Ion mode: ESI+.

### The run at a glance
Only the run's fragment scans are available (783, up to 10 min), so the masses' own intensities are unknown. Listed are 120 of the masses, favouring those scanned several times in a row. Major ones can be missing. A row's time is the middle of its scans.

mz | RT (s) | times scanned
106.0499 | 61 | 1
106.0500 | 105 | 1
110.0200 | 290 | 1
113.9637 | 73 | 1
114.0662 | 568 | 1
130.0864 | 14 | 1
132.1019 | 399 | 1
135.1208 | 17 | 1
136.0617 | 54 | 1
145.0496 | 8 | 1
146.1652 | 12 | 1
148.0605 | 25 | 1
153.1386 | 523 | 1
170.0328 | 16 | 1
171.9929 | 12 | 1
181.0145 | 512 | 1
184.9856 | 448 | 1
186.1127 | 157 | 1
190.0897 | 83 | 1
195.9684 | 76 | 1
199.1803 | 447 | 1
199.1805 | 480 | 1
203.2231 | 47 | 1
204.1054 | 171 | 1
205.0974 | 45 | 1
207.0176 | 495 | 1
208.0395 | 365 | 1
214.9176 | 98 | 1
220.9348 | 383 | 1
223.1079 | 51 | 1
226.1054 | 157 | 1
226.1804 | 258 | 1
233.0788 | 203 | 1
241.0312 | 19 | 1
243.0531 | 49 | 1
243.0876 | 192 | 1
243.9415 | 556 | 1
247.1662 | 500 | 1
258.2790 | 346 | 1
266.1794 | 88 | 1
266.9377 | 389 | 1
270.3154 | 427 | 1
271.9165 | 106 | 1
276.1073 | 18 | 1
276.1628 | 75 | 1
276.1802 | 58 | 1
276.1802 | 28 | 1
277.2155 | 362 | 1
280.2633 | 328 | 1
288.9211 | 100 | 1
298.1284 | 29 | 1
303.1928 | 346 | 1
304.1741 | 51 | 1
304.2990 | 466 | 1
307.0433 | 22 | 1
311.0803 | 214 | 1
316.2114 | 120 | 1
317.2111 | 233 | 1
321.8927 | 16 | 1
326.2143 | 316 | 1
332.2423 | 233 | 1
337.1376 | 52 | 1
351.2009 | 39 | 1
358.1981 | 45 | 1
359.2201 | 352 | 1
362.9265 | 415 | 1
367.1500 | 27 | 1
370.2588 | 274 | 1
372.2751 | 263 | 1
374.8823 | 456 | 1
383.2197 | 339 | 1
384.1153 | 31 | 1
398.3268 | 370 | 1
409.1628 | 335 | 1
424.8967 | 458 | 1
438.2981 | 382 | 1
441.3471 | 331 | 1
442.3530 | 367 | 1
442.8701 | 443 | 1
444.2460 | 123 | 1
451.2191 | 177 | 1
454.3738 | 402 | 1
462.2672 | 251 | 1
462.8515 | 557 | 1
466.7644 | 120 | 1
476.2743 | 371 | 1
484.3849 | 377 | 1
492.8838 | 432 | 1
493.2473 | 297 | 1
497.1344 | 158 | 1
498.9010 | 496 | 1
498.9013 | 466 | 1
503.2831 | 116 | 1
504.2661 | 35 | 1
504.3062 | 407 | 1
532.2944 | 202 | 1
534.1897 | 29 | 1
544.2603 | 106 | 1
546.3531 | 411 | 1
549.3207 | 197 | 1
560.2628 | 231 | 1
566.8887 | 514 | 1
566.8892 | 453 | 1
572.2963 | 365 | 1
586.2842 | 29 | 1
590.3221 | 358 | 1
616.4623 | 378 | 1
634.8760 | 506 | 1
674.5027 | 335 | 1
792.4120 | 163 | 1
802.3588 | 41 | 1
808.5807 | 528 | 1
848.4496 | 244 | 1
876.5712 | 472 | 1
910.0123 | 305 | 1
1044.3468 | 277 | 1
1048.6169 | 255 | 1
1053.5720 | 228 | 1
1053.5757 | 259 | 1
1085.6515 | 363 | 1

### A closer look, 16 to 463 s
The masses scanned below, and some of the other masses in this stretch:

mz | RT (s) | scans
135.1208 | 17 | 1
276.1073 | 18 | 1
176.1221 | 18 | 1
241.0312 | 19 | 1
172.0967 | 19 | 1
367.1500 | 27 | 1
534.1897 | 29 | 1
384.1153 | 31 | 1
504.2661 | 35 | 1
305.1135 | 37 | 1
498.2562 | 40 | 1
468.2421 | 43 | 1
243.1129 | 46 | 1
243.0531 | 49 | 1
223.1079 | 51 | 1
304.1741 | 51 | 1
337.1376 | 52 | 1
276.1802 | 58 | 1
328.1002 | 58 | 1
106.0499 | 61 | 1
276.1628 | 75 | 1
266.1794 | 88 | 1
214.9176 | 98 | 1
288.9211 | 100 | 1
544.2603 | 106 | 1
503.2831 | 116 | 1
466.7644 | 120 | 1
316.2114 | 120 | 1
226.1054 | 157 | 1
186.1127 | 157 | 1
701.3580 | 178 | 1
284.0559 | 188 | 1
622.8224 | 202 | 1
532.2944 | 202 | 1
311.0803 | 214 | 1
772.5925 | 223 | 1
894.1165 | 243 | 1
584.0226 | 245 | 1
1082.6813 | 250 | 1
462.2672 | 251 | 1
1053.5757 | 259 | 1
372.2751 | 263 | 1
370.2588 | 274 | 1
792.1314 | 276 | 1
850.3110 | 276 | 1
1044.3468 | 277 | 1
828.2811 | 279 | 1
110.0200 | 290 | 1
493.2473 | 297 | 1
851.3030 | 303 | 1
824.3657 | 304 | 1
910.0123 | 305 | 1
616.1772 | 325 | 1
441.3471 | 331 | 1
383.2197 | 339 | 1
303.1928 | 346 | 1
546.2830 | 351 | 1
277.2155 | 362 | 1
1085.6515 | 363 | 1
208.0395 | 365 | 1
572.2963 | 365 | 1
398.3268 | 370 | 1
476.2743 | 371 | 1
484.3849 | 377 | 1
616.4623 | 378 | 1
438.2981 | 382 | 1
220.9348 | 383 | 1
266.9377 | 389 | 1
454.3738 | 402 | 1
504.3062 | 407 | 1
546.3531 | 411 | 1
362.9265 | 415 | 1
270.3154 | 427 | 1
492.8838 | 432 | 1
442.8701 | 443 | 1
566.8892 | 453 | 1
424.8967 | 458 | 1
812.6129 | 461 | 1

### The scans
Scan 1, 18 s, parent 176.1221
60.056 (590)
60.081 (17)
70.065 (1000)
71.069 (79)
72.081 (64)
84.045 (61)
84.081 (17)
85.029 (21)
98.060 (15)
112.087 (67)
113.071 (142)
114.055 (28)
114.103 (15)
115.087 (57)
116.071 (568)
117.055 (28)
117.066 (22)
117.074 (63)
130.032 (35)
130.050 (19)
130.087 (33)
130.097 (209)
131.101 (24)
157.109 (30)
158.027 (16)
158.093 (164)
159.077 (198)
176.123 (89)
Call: [M+H]+ of C6H14N4O2, probably Arginine, NC(N)=NCCCC(N)C(=O)O. The selected precursor is its M+1 isotope peak. Confidence 0.86.

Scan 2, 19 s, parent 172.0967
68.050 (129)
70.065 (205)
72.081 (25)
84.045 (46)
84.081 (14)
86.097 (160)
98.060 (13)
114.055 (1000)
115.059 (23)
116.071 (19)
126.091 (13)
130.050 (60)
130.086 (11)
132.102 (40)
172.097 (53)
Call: Composition C8H14NO3+; not identified further. Confidence 0.99.
Fragment ions:
68.050 C4H6N+ loss of C4H8O3
70.065 C4H8N+ loss of C4H6O3
84.045 C4H6NO+ loss of C4H8O2
86.097 C5H12N+ loss of C3H2O3
114.055 C5H8NO2+ loss of C3H6O
130.050 C5H8NO3+ loss of C3H6
172.097 C8H14NO3+ precursor

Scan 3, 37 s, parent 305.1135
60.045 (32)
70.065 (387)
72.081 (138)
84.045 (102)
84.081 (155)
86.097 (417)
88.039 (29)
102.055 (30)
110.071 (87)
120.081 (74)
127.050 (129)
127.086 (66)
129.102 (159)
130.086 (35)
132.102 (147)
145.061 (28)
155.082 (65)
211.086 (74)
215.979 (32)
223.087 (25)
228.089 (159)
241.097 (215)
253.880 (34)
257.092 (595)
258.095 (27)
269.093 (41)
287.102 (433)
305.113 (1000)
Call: Ion formula probably C15H17N2O5+. Confidence 0.53.
Fragment ions:
60.045 C2H6NO+
70.065 C4H8N+
72.081 C4H10N+
84.045 C4H6NO+
84.081 C5H10N+
86.097 C5H12N+
88.039 C3H6NO2+
102.055 C4H8NO2+
120.081 C8H10N+ loss of C7H7NO5
127.050 C5H7N2O2+ loss of C10H10O3
127.086 C6H11N2O+ loss of C9H6O4
130.086 C6H12NO2+ loss of C9H5NO3
145.061 C5H9N2O3+ loss of C10H8O2
155.082 C7H11N2O2+ loss of C8H6O3
211.086 C13H11N2O+ loss of C2H6O4
223.087 C14H11N2O+
228.089 C13H12N2O2+•
241.097 C14H13N2O2+ loss of CH2O2 + H2O
257.092 C14H13N2O3+ loss of CH4O2
287.102 C15H15N2O4+ loss of H2O
305.113 C15H17N2O5+ precursor

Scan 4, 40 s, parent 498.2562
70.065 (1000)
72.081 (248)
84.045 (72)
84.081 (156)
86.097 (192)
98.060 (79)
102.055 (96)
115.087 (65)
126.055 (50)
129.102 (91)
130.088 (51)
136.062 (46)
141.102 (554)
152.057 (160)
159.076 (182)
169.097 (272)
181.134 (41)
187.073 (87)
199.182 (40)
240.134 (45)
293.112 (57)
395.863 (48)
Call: Ion formula probably C22H36N5O8+. Confidence 0.65.
Fragment ions:
70.065 C4H8N+
72.081 C4H10N+
84.045 C4H6NO+
84.081 C5H10N+
86.097 C5H12N+
98.060 C5H8NO+
102.055 C4H8NO2+
115.087 C5H11N2O+
126.055 C6H8NO2+
129.102 C6H13N2O+
136.062 C5H6N5+
141.102 C7H13N2O+
152.057 C5H6N5O+
159.076 C6H11N2O3+
169.097 C8H13N2O2+
181.134 C10H17N2O+
187.073 C7H11N2O4+
240.134 C11H18N3O3+

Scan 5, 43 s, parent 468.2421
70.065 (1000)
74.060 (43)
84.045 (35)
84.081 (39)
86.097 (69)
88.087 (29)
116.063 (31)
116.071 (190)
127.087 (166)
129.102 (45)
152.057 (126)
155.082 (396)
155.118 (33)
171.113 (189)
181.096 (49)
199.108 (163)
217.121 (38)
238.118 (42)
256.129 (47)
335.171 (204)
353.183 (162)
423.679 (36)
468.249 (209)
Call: Ion formula probably C19H35N5NaO7+. This ion alone may not settle the call. Confidence 0.65.
Fragment ions:
70.065 C4H8N+
74.060 C3H8NO+
86.097 C5H12N+
116.071 C5H10NO2+
127.087 C6H11N2O+
129.102 C6H13N2O+
152.057 C5H6N5O+
155.082 C7H11N2O2+
171.113 C8H15N2O2+
199.108 C9H15N2O3+
335.171 C16H23N4O4+
353.183 C16H25N4O5+

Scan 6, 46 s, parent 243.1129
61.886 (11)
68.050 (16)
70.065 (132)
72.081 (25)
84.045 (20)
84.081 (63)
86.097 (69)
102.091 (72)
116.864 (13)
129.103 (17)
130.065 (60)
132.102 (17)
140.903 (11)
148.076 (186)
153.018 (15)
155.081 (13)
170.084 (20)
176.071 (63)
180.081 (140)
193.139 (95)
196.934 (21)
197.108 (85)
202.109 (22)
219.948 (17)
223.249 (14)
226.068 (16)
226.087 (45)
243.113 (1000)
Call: Composition C14H15N2O2+; not identified further. Confidence 0.97.
Fragment ions:
68.050 C4H6N+ loss of C10H9NO2
70.065 C4H8N+ loss of C10H7NO2
72.081 C4H10N+ loss of C10H5NO2
84.045 C4H6NO+ loss of C10H9NO
84.081 C5H10N+ loss of C9H5NO2
130.065 C9H8N+ loss of C5H7NO2
148.076 C9H10NO+ loss of C5H5NO
155.081 C7H11N2O2+ loss of C7H4
170.084 C11H10N2+•
176.071 C10H10NO2+ loss of C4H5N
180.081 C13H10N+ loss of CH5NO2
197.108 C13H13N2+ loss of CH2O2
226.087 C14H12NO2+ loss of NH3
243.113 C14H15N2O2+ precursor

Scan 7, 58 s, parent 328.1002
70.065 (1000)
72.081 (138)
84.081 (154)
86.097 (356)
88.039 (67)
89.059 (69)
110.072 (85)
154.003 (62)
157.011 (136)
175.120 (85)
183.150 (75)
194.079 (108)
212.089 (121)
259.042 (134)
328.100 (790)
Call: Tentative formulas, best first: C12H19NNaO8+, score 0.52; C18H18NO3S+, score 0.48. The first would be C12H19NO8 as [M+Na]+. Under C12H19NNaO8+: assigned product ions: 259.042 C8H12NaO8+, 212.089 C8H15NNaO4+, 194.079 C8H13NNaO3+, 157.011 C4H6NaO5+, 89.059 C4H9O2+, 88.039 C3H6NO2+, 86.097 C5H12N+, 84.081 C5H10N+, 72.081 C4H10N+, 70.065 C4H8N+.

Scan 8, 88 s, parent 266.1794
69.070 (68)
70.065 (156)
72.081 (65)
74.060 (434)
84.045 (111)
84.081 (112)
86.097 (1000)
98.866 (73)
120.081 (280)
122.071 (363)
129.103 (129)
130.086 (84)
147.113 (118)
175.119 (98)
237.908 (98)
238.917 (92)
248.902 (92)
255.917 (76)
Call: Low-mass fragments fit 86.097 C5H12N+, 74.060 C3H8NO+, 72.081 C4H10N+. Possible markers: 86.097 (leucine or isoleucine immonium).

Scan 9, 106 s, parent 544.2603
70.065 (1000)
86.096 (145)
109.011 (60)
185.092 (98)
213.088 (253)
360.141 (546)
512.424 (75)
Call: Likely formula C23H37N5O10 ([M+H]+, ion C23H38N5O10+). Confidence 0.97.
Fragment ions:
70.065 C4H8N+
86.096 C5H12N+
185.092 C8H13N2O3+
213.088 C9H13N2O4+
360.141 C14H22N3O8+ loss of C9H16N2O2

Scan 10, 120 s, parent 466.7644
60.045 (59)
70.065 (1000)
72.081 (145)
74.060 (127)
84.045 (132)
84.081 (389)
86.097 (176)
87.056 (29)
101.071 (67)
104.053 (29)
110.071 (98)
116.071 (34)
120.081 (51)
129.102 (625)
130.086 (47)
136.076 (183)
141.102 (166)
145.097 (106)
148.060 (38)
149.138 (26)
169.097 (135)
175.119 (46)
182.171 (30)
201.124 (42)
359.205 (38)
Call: Low-mass fragments fit 145.097 C6H13N2O2+, 141.102 C7H13N2O+, 136.076 C8H10NO+, 129.102 C6H13N2O+, 120.081 C8H10N+, 110.071 C5H8N3+, 101.071 C4H9N2O+, 86.097 C5H12N+, 84.081 C5H10N+, 84.045 C4H6NO+, 74.060 C3H8NO+, 72.081 C4H10N+, 70.065 C4H8N+, 60.045 C2H6NO+. Possible markers: 136.076 (tyrosine immonium), 86.097 (leucine or isoleucine immonium), 84.081 (lysine or pipecolate immonium).

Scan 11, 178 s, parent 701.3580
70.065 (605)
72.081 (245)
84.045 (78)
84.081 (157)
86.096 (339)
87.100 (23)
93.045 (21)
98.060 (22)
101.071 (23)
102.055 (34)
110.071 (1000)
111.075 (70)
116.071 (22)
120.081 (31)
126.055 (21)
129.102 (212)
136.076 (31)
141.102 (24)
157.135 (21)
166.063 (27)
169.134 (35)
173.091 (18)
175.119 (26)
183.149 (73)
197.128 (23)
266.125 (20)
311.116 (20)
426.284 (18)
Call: Tentative formulas, best first: C36H53N4O8S+, score 0.11. Low-mass fragments fit 129.102 C6H13N2O+, 110.071 C5H8N3+, 86.096 C5H12N+, 84.081 C5H10N+, 84.045 C4H6NO+, 72.081 C4H10N+, 70.065 C4H8N+. Possible markers: 110.071 (histidine immonium), 86.096 (leucine or isoleucine immonium), 84.081 (lysine or pipecolate immonium).

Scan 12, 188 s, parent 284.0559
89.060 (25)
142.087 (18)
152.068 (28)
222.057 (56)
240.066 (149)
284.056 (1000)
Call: Likely formula C10H15NO5S ([M+Na]+, ion C10H15NNaO5S+). Confidence 0.91.
Fragment ions:
89.060 C4H9O2+ loss of C6H6NNaO3S
142.087 C7H12NO2+ loss of C3H3NaO3S
152.068 C6H11NNaO2+ loss of C4H4O3S
222.057 C9H13NNaO2S+ loss of CH2O3
240.066 C9H15NNaO3S+ loss of CO2
284.056 C10H15NNaO5S+ precursor

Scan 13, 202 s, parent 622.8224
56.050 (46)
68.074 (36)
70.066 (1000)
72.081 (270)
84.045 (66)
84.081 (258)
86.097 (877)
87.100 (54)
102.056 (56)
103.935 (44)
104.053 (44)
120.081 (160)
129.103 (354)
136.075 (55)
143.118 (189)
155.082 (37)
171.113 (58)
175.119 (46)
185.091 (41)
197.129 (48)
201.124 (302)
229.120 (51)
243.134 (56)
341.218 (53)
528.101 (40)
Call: Low-mass fragments fit 171.113 C8H15N2O2+, 143.118 C7H15N2O+, 136.075 C8H10NO+, 129.103 C6H13N2O+, 120.081 C8H10N+, 102.056 C4H8NO2+, 86.097 C5H12N+, 84.081 C5H10N+, 84.045 C4H6NO+, 72.081 C4H10N+, 70.066 C4H8N+. Possible markers: 120.081 (phenylalanine immonium), 86.097 (leucine or isoleucine immonium), 84.081 (lysine or pipecolate immonium).

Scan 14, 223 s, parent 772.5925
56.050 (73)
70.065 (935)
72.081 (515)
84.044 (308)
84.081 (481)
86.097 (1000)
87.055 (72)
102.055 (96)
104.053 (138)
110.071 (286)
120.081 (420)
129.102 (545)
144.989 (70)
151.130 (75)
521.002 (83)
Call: Low-mass fragments fit 129.102 C6H13N2O+, 120.081 C8H10N+, 110.071 C5H8N3+, 102.055 C4H8NO2+, 87.055 C3H7N2O+, 86.097 C5H12N+, 84.081 C5H10N+, 84.044 C4H6NO+, 72.081 C4H10N+, 70.065 C4H8N+, 56.050 C3H6N+. Possible markers: 120.081 (phenylalanine immonium), 110.071 (histidine immonium), 86.097 (leucine or isoleucine immonium).

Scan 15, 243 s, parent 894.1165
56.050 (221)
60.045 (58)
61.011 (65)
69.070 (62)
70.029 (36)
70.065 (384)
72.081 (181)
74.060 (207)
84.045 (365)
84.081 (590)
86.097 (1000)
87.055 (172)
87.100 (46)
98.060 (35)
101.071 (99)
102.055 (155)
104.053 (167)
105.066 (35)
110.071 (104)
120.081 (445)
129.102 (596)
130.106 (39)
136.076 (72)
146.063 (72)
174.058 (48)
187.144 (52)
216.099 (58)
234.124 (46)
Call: Low-mass fragments fit 136.076 C8H10NO+, 129.102 C6H13N2O+, 120.081 C8H10N+, 110.071 C5H8N3+, 102.055 C4H8NO2+, 101.071 C4H9N2O+, 87.055 C3H7N2O+, 86.097 C5H12N+, 84.081 C5H10N+, 84.045 C4H6NO+, 74.060 C3H8NO+, 72.081 C4H10N+, 70.065 C4H8N+, 69.070 C5H9+, 60.045 C2H6NO+, 56.050 C3H6N+. Possible markers: 120.081 (phenylalanine immonium), 86.097 (leucine or isoleucine immonium), 84.081 (lysine or pipecolate immonium).

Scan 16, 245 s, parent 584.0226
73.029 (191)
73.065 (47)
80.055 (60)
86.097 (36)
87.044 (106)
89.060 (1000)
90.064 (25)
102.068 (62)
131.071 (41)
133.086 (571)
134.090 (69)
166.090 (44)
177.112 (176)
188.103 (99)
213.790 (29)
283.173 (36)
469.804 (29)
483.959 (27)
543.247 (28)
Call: Low-mass fragments fit 133.086 C6H13O3+, 89.060 C4H9O2+, 87.044 C4H7O2+, 73.029 C3H5O2+. Possible markers: 133.086 (polyethylene glycol unit), 89.060 (polyethylene glycol unit).

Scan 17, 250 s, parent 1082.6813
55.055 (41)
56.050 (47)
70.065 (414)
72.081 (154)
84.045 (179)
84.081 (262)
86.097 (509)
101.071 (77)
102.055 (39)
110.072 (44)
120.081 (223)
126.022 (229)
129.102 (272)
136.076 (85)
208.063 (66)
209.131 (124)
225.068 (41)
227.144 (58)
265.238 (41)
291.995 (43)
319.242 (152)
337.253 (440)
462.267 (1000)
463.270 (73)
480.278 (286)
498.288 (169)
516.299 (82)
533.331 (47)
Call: Low-mass fragments fit 136.076 C8H10NO+, 129.102 C6H13N2O+, 120.081 C8H10N+, 101.071 C4H9N2O+, 86.097 C5H12N+, 84.081 C5H10N+, 84.045 C4H6NO+, 72.081 C4H10N+, 70.065 C4H8N+. Possible markers: 120.081 (phenylalanine immonium), 86.097 (leucine or isoleucine immonium), 84.081 (lysine or pipecolate immonium).

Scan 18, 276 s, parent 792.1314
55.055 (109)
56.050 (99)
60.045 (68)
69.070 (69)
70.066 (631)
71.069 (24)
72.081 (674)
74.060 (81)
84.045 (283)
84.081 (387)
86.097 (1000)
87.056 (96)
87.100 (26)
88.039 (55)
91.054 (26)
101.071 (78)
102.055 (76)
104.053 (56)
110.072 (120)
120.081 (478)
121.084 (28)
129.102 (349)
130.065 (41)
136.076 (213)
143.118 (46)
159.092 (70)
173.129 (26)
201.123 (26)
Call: Low-mass fragments fit 159.092 C10H11N2+, 136.076 C8H10NO+, 129.102 C6H13N2O+, 120.081 C8H10N+, 110.072 C5H8N3+, 102.055 C4H8NO2+, 101.071 C4H9N2O+, 88.039 C3H6NO2+, 87.056 C3H7N2O+, 86.097 C5H12N+, 84.081 C5H10N+, 84.045 C4H6NO+, 74.060 C3H8NO+, 72.081 C4H10N+, 70.066 C4H8N+, 69.070 C5H9+, 60.045 C2H6NO+, 56.050 C3H6N+, 55.055 C4H7+. Possible markers: 136.076 (tyrosine immonium), 120.081 (phenylalanine immonium), 86.097 (leucine or isoleucine immonium).

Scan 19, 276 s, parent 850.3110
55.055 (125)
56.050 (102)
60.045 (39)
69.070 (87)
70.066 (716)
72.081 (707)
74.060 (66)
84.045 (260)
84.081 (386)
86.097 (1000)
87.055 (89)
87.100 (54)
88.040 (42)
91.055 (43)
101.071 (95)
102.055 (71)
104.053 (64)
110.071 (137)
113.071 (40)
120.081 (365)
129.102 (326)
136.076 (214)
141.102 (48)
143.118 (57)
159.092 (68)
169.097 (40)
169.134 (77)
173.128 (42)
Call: Low-mass fragments fit 169.134 C9H17N2O+, 159.092 C10H11N2+, 143.118 C7H15N2O+, 136.076 C8H10NO+, 129.102 C6H13N2O+, 120.081 C8H10N+, 110.071 C5H8N3+, 102.055 C4H8NO2+, 101.071 C4H9N2O+, 87.055 C3H7N2O+, 86.097 C5H12N+, 84.081 C5H10N+, 84.045 C4H6NO+, 74.060 C3H8NO+, 72.081 C4H10N+, 70.066 C4H8N+, 69.070 C5H9+, 56.050 C3H6N+, 55.055 C4H7+. Possible markers: 136.076 (tyrosine immonium), 120.081 (phenylalanine immonium), 86.097 (leucine or isoleucine immonium).

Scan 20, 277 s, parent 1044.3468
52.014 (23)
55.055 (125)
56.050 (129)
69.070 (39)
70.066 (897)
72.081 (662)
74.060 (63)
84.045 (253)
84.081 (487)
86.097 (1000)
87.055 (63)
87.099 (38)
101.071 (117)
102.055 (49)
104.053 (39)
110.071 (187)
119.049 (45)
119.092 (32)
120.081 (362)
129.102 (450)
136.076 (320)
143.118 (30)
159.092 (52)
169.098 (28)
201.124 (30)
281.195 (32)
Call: Low-mass fragments fit 159.092 C10H11N2+, 136.076 C8H10NO+, 129.102 C6H13N2O+, 120.081 C8H10N+, 110.071 C5H8N3+, 101.071 C4H9N2O+, 87.055 C3H7N2O+, 86.097 C5H12N+, 84.081 C5H10N+, 84.045 C4H6NO+, 74.060 C3H8NO+, 72.081 C4H10N+, 70.066 C4H8N+, 56.050 C3H6N+, 55.055 C4H7+. Possible markers: 136.076 (tyrosine immonium), 120.081 (phenylalanine immonium), 110.071 (histidine immonium).

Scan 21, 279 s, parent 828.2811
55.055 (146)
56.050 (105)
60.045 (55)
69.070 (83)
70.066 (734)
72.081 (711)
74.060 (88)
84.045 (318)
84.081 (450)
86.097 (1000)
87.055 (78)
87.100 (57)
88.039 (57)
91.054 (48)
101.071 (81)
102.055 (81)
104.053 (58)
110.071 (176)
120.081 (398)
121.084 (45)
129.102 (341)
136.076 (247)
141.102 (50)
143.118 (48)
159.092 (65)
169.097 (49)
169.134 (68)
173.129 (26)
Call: Low-mass fragments fit 169.134 C9H17N2O+, 159.092 C10H11N2+, 141.102 C7H13N2O+, 136.076 C8H10NO+, 129.102 C6H13N2O+, 120.081 C8H10N+, 110.071 C5H8N3+, 102.055 C4H8NO2+, 101.071 C4H9N2O+, 88.039 C3H6NO2+, 87.055 C3H7N2O+, 86.097 C5H12N+, 84.081 C5H10N+, 84.045 C4H6NO+, 74.060 C3H8NO+, 72.081 C4H10N+, 70.066 C4H8N+, 69.070 C5H9+, 60.045 C2H6NO+, 56.050 C3H6N+, 55.055 C4H7+. Possible markers: 136.076 (tyrosine immonium), 120.081 (phenylalanine immonium), 110.071 (histidine immonium).

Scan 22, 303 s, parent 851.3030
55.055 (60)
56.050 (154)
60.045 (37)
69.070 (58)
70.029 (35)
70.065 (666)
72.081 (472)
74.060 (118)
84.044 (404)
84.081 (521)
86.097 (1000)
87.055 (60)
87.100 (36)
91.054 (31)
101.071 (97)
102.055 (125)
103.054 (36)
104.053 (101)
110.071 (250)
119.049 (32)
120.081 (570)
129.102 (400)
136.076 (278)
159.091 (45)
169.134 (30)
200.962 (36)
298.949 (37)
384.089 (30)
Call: Low-mass fragments fit 136.076 C8H10NO+, 129.102 C6H13N2O+, 120.081 C8H10N+, 110.071 C5H8N3+, 102.055 C4H8NO2+, 101.071 C4H9N2O+, 87.055 C3H7N2O+, 86.097 C5H12N+, 84.081 C5H10N+, 84.044 C4H6NO+, 74.060 C3H8NO+, 72.081 C4H10N+, 70.065 C4H8N+, 69.070 C5H9+, 56.050 C3H6N+, 55.055 C4H7+. Possible markers: 136.076 (tyrosine immonium), 120.081 (phenylalanine immonium), 110.071 (histidine immonium).

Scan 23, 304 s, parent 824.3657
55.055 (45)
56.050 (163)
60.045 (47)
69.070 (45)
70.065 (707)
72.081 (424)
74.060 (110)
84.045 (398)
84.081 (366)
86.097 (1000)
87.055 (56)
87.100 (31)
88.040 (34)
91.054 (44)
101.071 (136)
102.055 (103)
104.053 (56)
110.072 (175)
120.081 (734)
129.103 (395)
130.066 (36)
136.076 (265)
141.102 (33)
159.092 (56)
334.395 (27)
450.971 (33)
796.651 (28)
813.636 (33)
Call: Low-mass fragments fit 159.092 C10H11N2+, 136.076 C8H10NO+, 129.103 C6H13N2O+, 120.081 C8H10N+, 110.072 C5H8N3+, 102.055 C4H8NO2+, 101.071 C4H9N2O+, 87.055 C3H7N2O+, 86.097 C5H12N+, 84.081 C5H10N+, 84.045 C4H6NO+, 74.060 C3H8NO+, 72.081 C4H10N+, 70.065 C4H8N+, 56.050 C3H6N+. Possible markers: 136.076 (tyrosine immonium), 120.081 (phenylalanine immonium), 110.072 (histidine immonium).

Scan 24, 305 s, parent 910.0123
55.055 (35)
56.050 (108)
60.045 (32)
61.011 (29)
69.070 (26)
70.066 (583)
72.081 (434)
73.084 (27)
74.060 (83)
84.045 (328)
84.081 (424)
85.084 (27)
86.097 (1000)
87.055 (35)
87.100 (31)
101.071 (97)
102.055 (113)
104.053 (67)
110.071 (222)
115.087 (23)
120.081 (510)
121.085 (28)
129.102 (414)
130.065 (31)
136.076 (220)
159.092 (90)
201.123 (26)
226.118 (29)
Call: Low-mass fragments fit 159.092 C10H11N2+, 136.076 C8H10NO+, 129.102 C6H13N2O+, 120.081 C8H10N+, 110.071 C5H8N3+, 102.055 C4H8NO2+, 101.071 C4H9N2O+, 86.097 C5H12N+, 84.081 C5H10N+, 84.045 C4H6NO+, 74.060 C3H8NO+, 72.081 C4H10N+, 70.066 C4H8N+, 56.050 C3H6N+. Possible markers: 136.076 (tyrosine immonium), 120.081 (phenylalanine immonium), 110.071 (histidine immonium).

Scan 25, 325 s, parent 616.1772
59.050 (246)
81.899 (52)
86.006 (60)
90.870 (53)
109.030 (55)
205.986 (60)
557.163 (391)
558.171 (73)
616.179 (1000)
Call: Level 4: C30H27FN7O5S+.
Fragment ions:
59.050 C3H7O+
86.006 C3H4NS+
109.030 C3H6FO3+
557.163 C28H25N6O5S+ loss of C2H2FN
558.171 C28H25FN7O3S+ loss of C2H2O2
616.179 C30H27FN7O5S+ precursor

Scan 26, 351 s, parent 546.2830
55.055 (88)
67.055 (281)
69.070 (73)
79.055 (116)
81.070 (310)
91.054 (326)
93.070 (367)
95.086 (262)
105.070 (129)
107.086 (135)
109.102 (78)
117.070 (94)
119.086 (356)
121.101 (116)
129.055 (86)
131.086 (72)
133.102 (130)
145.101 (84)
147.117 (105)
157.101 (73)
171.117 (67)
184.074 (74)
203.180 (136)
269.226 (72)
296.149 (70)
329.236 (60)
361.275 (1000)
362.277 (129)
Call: Composition C26H45NO9P+; not identified further. Confidence 0.99. Class: Glycerophospholipids.
Fragment ions:
55.055 C4H7+
67.055 C5H7+
69.070 C5H9+
79.055 C6H7+
81.070 C6H9+
91.054 C7H7+
93.070 C7H9+
95.086 C7H11+
105.070 C8H9+
107.086 C8H11+
109.102 C8H13+
117.070 C9H9+
119.086 C9H11+
121.101 C9H13+
129.055 C6H9O3+
131.086 C10H11+
133.102 C10H13+
145.101 C11H13+
147.117 C11H15+
157.101 C12H13+
171.117 C13H15+
184.074 C5H15NO4P+
203.180 C15H23+
269.226 C20H29+
296.149 C15H22NO5+
361.275 C23H37O3+ loss of C3H8NO6P

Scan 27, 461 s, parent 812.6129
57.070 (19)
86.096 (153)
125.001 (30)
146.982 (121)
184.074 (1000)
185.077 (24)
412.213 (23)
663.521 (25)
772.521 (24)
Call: [M+H]+ of PC 38:3, C46H86NO8P. Confidence 0.95.
Fragment ions:
86.096 C5H12N+
184.074 C5H15NO4P+

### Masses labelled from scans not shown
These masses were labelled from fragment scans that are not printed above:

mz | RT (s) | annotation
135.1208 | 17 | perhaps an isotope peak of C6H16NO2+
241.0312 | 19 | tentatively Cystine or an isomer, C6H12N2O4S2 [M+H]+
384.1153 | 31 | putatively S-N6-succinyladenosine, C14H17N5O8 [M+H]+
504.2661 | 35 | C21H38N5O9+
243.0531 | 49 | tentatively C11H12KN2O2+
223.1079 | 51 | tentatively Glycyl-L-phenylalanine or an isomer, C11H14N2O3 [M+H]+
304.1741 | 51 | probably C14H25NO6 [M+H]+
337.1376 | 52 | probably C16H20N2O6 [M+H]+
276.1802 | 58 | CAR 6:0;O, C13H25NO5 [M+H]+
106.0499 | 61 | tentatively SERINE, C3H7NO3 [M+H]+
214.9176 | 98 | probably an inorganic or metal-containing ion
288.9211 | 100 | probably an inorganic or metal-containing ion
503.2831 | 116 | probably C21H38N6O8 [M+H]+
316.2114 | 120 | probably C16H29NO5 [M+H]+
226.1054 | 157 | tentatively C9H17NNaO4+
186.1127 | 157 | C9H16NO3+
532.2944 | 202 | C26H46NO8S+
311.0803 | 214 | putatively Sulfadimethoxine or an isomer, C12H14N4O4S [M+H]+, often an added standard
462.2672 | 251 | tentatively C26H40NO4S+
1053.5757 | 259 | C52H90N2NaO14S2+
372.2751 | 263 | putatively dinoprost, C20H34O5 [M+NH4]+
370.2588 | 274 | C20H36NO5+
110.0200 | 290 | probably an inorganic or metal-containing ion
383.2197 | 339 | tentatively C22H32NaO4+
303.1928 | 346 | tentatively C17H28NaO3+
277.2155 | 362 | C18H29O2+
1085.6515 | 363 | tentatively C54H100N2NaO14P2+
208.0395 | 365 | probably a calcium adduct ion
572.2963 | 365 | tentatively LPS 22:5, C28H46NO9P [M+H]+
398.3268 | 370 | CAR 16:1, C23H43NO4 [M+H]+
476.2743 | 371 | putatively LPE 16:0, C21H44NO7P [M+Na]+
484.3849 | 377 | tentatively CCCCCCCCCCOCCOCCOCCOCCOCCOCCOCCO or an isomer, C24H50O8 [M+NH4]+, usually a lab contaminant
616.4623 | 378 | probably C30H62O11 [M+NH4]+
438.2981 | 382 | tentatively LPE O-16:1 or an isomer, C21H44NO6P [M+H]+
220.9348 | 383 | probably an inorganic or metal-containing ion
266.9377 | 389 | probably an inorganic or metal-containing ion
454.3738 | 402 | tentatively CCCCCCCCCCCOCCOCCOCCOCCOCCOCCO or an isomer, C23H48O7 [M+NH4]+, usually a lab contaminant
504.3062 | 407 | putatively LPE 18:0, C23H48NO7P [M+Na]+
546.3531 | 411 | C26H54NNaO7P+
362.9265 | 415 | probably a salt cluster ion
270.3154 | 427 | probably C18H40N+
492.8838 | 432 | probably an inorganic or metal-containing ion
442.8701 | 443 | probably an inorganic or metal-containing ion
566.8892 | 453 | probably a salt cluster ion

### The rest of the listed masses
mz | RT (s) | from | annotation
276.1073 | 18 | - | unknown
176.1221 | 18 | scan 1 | perhaps an isotope peak of C6H15N4O2+
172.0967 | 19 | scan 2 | C8H14NO3+
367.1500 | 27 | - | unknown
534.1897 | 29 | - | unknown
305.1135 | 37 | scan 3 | tentatively C15H17N2O5+
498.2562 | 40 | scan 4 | tentatively C22H36N5O8+
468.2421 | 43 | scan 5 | tentatively C19H35N5NaO7+
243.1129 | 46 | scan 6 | C14H15N2O2+
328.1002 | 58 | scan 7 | unknown
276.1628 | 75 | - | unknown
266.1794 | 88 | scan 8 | unknown
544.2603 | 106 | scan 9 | probably C23H37N5O10 [M+H]+
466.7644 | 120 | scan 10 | unknown
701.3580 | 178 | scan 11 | unknown
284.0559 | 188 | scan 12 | probably C10H15NO5S [M+Na]+
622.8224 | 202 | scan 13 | unknown
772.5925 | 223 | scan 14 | unknown
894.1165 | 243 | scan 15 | unknown
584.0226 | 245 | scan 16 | unknown
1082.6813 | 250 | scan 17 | unknown
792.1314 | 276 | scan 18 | unknown
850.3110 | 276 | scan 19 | unknown
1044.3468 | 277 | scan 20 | unknown
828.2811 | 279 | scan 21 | unknown
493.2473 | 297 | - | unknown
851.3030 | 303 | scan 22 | unknown
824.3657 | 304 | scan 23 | unknown
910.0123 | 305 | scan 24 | unknown
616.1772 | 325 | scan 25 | C30H27FN7O5S+
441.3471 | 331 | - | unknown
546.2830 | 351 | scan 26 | C26H45NO9P+
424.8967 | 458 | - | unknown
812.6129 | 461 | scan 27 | PC 38:3, C46H86NO8P [M+H]+